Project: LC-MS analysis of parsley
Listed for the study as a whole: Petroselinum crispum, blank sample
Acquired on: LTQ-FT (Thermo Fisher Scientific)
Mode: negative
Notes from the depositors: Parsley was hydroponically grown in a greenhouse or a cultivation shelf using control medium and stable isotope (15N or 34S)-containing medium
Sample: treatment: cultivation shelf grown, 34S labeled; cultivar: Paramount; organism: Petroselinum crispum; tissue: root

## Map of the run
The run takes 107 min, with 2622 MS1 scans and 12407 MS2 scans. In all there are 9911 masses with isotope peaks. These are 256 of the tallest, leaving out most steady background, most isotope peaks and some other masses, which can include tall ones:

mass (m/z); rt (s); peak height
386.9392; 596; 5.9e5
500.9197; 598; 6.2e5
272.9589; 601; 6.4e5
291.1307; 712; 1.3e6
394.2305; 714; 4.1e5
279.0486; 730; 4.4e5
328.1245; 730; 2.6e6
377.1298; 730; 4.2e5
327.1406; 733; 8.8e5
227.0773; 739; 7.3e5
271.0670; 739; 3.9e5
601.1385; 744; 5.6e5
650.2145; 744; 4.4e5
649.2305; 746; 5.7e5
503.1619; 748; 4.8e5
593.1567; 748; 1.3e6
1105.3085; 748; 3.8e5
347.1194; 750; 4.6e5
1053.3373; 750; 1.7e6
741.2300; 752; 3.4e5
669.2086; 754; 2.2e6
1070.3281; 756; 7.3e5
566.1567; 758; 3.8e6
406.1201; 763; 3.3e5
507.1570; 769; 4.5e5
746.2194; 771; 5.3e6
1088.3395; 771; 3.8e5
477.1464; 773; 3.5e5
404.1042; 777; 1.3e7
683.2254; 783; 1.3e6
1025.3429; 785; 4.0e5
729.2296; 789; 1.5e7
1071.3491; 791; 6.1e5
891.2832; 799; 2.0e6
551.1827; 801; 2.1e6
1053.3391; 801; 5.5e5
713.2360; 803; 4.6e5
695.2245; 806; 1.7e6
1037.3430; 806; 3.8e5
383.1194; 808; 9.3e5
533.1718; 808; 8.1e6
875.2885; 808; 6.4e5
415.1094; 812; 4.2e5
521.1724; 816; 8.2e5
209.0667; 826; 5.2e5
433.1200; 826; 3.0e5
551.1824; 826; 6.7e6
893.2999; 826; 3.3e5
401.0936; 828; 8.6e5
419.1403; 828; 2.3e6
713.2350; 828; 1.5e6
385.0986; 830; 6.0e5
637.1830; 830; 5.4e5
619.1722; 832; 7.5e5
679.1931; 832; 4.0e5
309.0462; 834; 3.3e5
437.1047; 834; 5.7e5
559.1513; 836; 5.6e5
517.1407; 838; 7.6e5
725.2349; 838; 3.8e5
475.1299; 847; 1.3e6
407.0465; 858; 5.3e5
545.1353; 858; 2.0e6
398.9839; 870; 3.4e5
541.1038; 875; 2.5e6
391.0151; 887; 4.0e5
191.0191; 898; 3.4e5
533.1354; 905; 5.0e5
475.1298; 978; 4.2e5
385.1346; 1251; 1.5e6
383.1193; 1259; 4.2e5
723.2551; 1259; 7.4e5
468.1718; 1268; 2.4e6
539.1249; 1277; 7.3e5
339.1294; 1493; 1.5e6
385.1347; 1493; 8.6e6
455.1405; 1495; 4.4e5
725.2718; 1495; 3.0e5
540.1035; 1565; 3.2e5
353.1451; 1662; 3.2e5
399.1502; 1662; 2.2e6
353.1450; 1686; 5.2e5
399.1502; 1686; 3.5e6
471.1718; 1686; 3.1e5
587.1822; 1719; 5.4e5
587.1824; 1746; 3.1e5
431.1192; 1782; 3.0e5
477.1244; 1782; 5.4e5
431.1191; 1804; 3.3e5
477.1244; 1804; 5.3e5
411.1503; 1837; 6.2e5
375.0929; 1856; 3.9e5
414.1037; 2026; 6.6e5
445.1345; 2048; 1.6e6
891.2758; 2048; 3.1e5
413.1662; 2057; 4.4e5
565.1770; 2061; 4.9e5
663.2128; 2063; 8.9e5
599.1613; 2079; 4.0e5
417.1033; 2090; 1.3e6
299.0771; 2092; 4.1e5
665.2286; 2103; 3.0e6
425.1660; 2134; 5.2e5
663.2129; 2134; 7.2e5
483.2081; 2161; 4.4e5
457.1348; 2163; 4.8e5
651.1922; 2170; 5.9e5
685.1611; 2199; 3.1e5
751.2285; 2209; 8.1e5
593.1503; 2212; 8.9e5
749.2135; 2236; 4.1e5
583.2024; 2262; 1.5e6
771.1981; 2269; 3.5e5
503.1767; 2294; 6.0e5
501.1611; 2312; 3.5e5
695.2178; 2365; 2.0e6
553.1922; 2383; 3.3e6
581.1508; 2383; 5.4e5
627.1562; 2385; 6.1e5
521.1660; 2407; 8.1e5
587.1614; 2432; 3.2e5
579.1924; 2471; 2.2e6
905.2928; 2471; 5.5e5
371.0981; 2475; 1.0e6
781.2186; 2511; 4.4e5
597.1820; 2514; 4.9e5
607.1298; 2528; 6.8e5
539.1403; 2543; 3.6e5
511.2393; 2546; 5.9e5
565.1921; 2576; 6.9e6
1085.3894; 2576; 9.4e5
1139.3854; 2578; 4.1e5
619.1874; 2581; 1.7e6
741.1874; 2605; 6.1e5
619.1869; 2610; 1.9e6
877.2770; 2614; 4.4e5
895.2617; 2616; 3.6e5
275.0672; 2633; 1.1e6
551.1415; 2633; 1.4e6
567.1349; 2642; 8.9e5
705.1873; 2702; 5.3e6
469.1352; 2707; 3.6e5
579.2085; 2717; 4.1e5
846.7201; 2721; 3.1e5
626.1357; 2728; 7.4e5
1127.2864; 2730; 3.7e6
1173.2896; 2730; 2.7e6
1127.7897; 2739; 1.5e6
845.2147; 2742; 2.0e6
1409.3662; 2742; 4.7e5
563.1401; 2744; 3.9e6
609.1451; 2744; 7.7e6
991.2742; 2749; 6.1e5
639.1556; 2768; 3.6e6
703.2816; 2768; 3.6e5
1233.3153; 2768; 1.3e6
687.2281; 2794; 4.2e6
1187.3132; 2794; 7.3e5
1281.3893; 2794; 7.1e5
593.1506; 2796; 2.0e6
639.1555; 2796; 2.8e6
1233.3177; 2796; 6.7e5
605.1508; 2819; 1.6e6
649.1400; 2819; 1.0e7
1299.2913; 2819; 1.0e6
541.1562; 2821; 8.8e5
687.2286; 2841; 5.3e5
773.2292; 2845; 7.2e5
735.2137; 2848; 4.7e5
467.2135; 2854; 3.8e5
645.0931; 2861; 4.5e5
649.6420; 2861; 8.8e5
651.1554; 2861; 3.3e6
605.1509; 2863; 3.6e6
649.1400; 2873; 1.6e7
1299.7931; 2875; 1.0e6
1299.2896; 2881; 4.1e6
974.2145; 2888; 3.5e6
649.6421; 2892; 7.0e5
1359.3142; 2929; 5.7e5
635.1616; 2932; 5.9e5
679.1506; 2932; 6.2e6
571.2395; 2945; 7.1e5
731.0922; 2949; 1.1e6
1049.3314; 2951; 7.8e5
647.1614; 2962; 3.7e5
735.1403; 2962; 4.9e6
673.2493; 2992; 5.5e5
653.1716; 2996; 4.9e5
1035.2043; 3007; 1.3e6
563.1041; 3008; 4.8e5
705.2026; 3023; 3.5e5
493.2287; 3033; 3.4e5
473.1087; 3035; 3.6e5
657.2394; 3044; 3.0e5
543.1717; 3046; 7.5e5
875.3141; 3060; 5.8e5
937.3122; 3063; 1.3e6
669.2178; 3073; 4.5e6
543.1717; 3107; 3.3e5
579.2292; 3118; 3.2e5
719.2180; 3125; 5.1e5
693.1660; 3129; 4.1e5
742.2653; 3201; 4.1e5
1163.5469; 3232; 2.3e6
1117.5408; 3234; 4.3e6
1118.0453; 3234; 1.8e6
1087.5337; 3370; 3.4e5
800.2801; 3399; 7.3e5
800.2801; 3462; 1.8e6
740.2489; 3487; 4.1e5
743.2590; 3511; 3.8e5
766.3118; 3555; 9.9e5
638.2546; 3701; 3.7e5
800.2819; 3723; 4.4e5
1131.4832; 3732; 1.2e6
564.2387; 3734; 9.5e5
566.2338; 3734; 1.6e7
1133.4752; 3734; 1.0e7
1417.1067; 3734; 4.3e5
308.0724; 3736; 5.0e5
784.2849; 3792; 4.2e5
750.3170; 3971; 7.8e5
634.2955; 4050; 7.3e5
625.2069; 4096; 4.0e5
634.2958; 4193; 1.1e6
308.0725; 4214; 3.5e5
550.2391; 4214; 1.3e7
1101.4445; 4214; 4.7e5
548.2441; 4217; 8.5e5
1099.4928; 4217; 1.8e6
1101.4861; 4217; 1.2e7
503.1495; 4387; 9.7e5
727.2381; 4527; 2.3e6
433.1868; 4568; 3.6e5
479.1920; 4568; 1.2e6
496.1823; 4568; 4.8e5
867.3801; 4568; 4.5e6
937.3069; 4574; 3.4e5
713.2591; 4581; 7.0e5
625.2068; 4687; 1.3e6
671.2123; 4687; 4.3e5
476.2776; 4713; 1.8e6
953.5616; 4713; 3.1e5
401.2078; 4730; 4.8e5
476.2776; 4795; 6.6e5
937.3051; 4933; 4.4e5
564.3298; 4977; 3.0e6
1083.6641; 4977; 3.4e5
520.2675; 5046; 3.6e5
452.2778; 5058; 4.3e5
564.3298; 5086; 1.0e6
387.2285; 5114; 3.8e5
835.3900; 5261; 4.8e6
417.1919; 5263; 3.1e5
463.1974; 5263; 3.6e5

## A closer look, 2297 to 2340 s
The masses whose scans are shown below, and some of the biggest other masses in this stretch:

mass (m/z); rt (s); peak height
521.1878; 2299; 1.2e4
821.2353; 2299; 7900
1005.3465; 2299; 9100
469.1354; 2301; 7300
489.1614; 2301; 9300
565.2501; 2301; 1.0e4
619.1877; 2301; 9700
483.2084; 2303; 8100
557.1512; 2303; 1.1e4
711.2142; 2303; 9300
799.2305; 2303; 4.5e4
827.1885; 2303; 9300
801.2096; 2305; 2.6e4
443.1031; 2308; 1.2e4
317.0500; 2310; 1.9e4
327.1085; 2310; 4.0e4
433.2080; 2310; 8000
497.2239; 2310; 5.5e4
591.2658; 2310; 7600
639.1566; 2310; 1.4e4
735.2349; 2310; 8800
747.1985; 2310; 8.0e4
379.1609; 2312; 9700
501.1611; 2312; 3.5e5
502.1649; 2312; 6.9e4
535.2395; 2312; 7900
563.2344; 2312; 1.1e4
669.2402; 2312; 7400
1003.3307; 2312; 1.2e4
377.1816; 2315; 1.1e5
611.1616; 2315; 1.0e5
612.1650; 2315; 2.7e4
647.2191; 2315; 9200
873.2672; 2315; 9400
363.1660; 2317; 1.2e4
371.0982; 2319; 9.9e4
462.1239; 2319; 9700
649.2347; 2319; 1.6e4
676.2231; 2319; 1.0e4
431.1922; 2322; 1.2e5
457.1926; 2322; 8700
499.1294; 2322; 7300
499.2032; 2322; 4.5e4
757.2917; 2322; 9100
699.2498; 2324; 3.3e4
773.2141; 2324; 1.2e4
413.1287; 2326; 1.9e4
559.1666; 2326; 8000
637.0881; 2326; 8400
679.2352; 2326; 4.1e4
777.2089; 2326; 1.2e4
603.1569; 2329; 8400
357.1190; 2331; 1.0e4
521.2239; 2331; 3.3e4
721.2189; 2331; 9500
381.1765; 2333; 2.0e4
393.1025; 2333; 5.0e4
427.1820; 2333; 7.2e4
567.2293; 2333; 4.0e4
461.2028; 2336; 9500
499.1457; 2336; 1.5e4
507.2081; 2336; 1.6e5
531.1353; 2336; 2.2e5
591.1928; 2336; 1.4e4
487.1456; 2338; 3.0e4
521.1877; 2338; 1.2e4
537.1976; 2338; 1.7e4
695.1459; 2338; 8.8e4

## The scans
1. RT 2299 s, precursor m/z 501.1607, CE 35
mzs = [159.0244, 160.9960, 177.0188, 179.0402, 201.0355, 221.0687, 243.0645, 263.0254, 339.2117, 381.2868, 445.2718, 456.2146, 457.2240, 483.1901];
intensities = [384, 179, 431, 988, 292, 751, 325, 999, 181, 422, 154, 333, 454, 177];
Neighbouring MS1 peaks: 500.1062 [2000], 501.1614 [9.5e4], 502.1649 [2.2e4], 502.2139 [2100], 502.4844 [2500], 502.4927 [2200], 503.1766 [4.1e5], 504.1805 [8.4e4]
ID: Best ion formula, uncertain: C22H29O13-. A better scan would help confirm this.

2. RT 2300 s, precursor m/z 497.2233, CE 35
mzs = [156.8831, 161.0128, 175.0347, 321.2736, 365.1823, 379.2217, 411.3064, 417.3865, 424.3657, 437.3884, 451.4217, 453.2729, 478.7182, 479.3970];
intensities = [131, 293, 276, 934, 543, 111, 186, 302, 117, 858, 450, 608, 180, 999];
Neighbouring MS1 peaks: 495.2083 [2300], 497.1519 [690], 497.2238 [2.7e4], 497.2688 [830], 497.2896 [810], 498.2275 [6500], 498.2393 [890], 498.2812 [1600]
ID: Best ion formula, uncertain: C21H37O13-. Much of the strong signal is not assigned to this ion.

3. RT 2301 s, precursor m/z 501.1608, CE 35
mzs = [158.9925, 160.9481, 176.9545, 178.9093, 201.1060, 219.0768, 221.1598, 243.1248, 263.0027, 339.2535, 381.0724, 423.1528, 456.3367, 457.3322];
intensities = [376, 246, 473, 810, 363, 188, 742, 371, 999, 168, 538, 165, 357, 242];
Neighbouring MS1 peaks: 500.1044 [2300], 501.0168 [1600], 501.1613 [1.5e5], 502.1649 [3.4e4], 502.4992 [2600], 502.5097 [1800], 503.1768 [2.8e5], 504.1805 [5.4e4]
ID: Best ion formula, uncertain: C22H29O13-. A better scan would help confirm this. Much of the strong signal is not assigned to this ion.

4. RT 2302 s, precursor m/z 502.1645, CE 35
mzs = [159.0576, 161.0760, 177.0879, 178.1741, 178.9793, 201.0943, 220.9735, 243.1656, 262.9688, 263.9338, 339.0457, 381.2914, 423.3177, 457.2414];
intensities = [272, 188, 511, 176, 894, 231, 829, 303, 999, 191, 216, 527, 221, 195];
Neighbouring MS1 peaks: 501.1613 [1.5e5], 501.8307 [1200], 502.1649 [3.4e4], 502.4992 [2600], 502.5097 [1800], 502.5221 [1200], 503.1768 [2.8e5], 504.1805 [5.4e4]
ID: Best ion formula, uncertain: C22H29O13-. What was isolated is the M+1 isotope of that ion.

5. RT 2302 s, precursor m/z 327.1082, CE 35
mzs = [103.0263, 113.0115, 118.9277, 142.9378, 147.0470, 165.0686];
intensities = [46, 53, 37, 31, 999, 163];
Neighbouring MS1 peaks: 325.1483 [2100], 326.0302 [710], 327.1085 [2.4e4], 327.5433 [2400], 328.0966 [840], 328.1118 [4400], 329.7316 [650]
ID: Best ion formula, uncertain: C15H19O8-. Much of the strong signal is not assigned to this ion.

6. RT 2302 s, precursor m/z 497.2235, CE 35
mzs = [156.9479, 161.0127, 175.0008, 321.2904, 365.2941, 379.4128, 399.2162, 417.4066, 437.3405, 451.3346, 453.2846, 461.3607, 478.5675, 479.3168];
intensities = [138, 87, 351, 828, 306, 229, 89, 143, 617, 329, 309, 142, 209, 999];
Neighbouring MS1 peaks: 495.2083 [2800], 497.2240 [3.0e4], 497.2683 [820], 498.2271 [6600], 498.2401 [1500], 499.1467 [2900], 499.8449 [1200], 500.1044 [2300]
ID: Best ion formula, uncertain: C21H37O13-. A better scan would help confirm this. Much of the strong signal is not assigned to this ion.

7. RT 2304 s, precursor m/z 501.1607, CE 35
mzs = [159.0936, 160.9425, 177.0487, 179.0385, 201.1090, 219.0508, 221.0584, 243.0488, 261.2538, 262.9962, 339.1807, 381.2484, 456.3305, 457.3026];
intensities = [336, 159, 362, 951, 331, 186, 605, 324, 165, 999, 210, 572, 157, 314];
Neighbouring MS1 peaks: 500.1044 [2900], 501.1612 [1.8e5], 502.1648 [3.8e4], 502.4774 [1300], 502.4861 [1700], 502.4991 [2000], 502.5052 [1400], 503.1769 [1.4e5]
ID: Best ion formula, uncertain: C22H29O13-. A better scan would help confirm this. Much of the strong signal is not assigned to this ion.

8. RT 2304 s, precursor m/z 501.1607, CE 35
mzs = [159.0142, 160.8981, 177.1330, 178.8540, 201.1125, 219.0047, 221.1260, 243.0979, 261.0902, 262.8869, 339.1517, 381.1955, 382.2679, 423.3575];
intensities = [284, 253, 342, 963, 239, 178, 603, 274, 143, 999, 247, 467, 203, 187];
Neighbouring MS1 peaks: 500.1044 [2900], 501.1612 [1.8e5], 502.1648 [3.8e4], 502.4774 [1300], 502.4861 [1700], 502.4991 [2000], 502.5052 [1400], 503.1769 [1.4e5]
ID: Best ion formula, uncertain: C22H29O13-. A better scan would help confirm this. Much of the strong signal is not assigned to this ion.

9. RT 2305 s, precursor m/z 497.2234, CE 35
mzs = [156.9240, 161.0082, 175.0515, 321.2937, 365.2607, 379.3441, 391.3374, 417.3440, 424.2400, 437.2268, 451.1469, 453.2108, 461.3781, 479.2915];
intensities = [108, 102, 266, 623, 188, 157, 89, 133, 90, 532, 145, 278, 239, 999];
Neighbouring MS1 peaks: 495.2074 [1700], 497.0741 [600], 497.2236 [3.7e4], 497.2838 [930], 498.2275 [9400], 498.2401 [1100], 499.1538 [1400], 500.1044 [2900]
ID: Best ion formula, uncertain: C21H37O13-. A better scan would help confirm this. Much of the strong signal is not assigned to this ion.

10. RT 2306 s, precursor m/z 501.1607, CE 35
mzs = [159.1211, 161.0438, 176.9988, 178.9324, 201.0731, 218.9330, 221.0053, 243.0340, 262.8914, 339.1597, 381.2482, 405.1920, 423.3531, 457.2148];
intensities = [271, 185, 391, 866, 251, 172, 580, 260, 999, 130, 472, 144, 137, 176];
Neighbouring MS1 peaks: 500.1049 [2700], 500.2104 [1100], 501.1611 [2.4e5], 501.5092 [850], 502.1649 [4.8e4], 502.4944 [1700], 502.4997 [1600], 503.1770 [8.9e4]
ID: Best ion formula, uncertain: C22H29O13-. A better scan would help confirm this. Much of the strong signal is not assigned to this ion.

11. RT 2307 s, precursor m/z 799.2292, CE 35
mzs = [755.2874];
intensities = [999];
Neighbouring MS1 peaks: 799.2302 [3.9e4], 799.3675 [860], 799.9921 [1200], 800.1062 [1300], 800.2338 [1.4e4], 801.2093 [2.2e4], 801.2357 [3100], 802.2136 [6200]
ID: Best ion formula, uncertain: C35H43O21-. A better scan would help confirm this. Much of the strong signal is not assigned to this ion.

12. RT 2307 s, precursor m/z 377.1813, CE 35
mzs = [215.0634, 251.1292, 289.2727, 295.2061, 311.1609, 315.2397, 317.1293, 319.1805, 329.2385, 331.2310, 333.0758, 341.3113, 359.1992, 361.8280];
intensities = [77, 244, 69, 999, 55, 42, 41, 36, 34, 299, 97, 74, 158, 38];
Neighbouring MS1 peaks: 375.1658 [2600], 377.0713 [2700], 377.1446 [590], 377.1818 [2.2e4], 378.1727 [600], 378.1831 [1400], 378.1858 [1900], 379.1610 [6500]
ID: Best ion formula, uncertain: C17H29O9-. A better scan would help confirm this. Much of the strong signal is not assigned to this ion.

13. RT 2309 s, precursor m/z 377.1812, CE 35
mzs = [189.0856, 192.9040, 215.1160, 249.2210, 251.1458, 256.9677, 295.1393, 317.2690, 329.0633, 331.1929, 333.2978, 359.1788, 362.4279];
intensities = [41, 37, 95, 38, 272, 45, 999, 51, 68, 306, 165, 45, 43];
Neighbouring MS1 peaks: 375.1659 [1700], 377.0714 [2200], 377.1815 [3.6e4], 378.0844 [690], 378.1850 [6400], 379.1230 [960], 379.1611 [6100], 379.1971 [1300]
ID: Best ion formula, uncertain: C17H29O9-. (p = 0.57).
Peak formulas, by exact mass: 295.1393 C12H23O8- loss of C5H6O

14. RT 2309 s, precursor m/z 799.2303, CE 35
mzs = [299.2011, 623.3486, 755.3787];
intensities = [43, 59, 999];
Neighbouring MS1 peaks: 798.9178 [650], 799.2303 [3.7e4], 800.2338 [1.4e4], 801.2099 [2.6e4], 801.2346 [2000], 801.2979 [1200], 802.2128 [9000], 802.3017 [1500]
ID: Best ion formula, uncertain: C35H43O21-. Much of the strong signal is not assigned to this ion.

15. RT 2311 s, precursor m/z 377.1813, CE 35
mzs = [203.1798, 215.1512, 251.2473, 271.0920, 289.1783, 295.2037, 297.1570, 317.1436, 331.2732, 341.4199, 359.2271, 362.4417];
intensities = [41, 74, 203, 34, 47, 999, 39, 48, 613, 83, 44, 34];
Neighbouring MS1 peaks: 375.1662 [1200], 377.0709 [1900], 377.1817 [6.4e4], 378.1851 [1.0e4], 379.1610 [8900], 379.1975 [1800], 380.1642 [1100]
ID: Best ion formula, uncertain: C17H29O9-. A better scan would help confirm this. Much of the strong signal is not assigned to this ion.

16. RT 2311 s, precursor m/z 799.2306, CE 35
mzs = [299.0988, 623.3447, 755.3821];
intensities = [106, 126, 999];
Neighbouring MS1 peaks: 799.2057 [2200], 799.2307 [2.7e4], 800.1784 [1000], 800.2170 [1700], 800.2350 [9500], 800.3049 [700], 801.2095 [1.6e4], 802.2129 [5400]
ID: Best ion formula, uncertain: C35H43O21-. Much of the strong signal is not assigned to this ion.

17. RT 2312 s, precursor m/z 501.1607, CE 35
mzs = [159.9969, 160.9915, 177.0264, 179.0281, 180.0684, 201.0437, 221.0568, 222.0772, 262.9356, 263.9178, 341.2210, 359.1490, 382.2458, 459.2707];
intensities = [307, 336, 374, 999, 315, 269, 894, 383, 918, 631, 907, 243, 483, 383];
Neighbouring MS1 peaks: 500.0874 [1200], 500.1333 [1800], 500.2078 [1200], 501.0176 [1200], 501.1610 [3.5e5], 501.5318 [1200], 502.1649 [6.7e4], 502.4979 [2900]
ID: Best ion formula, uncertain: C22H29O13-. A better scan would help confirm this. Much of the strong signal is not assigned to this ion.

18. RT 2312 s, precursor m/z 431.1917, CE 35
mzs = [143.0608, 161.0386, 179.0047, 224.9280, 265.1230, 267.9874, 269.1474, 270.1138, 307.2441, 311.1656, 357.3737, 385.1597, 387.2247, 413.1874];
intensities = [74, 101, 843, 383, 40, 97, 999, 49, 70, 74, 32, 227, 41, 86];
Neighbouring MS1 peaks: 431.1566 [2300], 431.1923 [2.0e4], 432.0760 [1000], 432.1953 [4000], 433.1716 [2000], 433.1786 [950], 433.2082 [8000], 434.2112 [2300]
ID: Best ion formula, uncertain: C20H31O10-. A better scan would help confirm this.

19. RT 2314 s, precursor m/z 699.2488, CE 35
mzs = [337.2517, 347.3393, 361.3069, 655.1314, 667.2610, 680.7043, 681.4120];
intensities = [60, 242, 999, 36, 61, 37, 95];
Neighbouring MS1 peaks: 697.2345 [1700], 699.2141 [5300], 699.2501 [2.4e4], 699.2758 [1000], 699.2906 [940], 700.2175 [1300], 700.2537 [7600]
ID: Ranked ion formulas (unconfirmed): C26H44N4O16P- 0.29.

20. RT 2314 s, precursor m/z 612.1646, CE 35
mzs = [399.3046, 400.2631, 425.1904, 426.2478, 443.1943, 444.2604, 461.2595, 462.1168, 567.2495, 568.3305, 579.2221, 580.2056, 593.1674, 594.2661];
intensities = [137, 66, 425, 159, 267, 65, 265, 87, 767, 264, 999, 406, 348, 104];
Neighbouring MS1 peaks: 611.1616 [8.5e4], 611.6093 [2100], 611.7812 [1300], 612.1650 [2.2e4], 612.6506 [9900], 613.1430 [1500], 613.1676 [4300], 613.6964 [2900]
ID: Best ion formula, uncertain: C27H31O16-. What was isolated is the M+1 isotope of that ion.

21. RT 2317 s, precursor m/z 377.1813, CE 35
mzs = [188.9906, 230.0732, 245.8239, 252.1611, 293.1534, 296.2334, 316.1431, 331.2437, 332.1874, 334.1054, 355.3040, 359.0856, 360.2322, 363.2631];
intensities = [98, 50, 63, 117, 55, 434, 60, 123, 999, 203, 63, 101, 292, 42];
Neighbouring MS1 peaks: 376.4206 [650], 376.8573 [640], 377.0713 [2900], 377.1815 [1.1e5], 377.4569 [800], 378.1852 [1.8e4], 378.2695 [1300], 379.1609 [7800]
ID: Best ion formula, uncertain: C17H29O9-. A better scan would help confirm this. Much of the strong signal is not assigned to this ion.

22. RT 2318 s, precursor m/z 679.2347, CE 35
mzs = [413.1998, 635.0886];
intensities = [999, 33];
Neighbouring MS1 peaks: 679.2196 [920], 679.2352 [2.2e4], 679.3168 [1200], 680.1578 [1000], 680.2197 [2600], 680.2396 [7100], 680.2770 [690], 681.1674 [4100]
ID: Best ion formula, uncertain: C44H31N4O4-.

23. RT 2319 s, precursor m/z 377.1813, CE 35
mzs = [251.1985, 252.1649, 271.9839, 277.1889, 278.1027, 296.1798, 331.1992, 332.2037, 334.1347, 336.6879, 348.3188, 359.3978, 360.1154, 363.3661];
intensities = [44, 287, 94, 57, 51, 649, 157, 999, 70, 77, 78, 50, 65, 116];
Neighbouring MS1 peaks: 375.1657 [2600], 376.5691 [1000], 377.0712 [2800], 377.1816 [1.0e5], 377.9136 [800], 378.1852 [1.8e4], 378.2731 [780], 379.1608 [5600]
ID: Best ion formula, uncertain: C17H29O9-. A better scan would help confirm this. Much of the strong signal is not assigned to this ion.

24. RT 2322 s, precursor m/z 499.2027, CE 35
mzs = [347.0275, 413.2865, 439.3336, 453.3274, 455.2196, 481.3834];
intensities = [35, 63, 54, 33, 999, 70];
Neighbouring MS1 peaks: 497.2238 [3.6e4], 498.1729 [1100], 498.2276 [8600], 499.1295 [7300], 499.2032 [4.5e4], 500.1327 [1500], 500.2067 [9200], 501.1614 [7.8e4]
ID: Ranked ion formulas (unconfirmed): C24H37O7P2- 0.17.

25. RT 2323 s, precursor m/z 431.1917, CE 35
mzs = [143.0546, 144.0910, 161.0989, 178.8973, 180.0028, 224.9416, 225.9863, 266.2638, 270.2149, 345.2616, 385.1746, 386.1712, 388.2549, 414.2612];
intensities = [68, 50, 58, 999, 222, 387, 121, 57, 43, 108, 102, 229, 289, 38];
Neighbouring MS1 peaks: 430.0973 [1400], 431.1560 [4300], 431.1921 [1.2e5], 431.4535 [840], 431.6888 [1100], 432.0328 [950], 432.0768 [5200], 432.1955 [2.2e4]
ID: Best ion formula, uncertain: C20H31O10-. A better scan would help confirm this. Much of the strong signal is not assigned to this ion.

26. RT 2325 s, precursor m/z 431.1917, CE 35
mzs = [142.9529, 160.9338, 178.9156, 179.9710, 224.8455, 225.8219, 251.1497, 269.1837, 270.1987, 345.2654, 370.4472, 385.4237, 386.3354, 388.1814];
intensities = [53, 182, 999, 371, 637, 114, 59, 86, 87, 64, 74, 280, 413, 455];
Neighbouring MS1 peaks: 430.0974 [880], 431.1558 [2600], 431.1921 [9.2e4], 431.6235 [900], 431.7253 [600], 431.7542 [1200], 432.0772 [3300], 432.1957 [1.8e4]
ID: Ion formula C20H31O10-; adduct and structure open. A better scan would help confirm this. Much of the strong signal is not assigned to this ion.

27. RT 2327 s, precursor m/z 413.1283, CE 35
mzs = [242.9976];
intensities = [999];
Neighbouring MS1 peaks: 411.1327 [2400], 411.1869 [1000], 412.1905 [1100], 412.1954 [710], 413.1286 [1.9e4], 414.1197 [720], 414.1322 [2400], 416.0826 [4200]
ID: Ranked ion formulas (unconfirmed): C20H21N4O4S- 0.27.

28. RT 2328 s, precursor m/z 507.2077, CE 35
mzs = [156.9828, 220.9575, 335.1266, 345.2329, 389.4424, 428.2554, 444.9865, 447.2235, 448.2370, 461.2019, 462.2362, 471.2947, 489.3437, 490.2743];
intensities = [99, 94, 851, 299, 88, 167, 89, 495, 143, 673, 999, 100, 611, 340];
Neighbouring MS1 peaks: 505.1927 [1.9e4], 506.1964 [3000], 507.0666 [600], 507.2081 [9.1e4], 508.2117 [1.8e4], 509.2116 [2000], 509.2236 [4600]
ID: Best ion formula, uncertain: C22H35O13-. Much of the strong signal is not assigned to this ion.

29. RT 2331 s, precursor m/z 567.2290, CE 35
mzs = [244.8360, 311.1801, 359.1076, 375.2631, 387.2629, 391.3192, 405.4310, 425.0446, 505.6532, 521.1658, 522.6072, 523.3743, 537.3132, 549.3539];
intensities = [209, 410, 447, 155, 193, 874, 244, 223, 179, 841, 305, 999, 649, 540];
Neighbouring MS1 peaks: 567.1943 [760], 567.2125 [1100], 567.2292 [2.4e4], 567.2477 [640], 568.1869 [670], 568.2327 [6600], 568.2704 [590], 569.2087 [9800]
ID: Best ion formula, uncertain: C24H39O15-. Another ion of the same compound would help confirm this. Much of the strong signal is not assigned to this ion.

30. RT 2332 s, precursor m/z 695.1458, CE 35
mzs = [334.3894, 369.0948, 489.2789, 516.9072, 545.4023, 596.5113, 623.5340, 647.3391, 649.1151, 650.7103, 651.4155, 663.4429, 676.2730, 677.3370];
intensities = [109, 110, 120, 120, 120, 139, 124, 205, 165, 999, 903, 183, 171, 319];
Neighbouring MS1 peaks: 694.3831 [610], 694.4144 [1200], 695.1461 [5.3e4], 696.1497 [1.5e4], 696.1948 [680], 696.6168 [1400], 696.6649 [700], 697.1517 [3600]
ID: Best ion formula, uncertain: C30H31O19-. A better scan would help confirm this. Much of the strong signal is not assigned to this ion.

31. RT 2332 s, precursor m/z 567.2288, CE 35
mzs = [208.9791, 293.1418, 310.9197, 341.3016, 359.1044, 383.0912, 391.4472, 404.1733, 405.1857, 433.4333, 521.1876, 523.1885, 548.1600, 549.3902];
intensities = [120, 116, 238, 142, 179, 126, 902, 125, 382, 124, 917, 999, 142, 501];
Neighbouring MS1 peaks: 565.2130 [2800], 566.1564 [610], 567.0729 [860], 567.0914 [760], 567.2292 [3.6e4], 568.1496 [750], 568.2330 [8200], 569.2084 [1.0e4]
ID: Best ion formula, uncertain: C24H39O15-. Another ion of the same compound would help confirm this. Much of the strong signal is not assigned to this ion.

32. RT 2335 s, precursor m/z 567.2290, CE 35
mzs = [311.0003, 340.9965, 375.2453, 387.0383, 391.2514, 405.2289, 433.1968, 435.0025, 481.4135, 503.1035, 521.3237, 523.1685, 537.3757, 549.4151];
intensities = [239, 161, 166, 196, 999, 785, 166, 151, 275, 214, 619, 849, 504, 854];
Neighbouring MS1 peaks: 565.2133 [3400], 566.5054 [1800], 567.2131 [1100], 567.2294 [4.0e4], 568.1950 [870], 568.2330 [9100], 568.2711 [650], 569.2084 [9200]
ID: Best ion formula, uncertain: C24H39O15-. Another ion of the same compound would help confirm this.

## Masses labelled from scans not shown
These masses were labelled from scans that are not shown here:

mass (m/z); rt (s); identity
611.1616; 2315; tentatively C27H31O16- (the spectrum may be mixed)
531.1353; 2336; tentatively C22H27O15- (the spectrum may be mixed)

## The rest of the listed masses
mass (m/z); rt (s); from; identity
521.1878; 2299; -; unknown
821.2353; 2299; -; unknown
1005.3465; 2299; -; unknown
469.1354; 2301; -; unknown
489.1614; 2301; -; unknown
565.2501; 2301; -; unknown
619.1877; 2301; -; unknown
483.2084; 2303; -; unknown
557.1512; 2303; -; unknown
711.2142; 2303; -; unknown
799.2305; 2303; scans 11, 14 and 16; tentatively C35H43O21- (the spectrum may be mixed)
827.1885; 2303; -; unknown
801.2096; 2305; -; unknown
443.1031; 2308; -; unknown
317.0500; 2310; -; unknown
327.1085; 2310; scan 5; tentatively C15H19O8- (the spectrum may be mixed)
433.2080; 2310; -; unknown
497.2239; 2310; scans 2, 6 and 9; tentatively C21H37O13- (the spectrum may be mixed)
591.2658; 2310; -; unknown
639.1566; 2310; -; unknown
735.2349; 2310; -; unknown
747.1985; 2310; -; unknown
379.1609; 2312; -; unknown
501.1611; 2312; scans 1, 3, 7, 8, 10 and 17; tentatively C22H29O13-
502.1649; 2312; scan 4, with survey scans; probably an isotope peak of 501.1611
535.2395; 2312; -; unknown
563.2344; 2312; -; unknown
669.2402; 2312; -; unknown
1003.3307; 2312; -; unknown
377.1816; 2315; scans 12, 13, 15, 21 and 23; tentatively C17H29O9- (the spectrum may be mixed)
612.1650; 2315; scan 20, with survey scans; probably an isotope peak of 611.1616
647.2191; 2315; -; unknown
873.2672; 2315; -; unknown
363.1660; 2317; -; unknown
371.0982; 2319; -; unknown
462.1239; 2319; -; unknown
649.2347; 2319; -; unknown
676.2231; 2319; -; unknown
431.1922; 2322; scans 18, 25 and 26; tentatively C20H31O10-
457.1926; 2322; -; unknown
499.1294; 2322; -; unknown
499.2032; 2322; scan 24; unknown
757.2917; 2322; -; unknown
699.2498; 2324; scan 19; unknown
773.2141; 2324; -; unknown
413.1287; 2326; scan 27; unknown
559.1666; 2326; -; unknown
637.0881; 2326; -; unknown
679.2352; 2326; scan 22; tentatively C44H31N4O4-
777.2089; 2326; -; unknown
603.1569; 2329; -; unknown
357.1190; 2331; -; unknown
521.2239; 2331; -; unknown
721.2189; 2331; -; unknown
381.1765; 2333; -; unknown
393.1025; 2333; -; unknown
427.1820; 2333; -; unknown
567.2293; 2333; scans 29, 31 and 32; tentatively C24H39O15- (the spectrum may be mixed)
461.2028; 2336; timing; probably an in-source fragment of the molecule that gives 507.2081 (tentatively C22H35O13-)
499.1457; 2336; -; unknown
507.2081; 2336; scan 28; tentatively C22H35O13- (the spectrum may be mixed)
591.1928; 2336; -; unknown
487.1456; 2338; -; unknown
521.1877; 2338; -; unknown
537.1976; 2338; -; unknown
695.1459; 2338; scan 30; tentatively C30H31O19- (the spectrum may be mixed)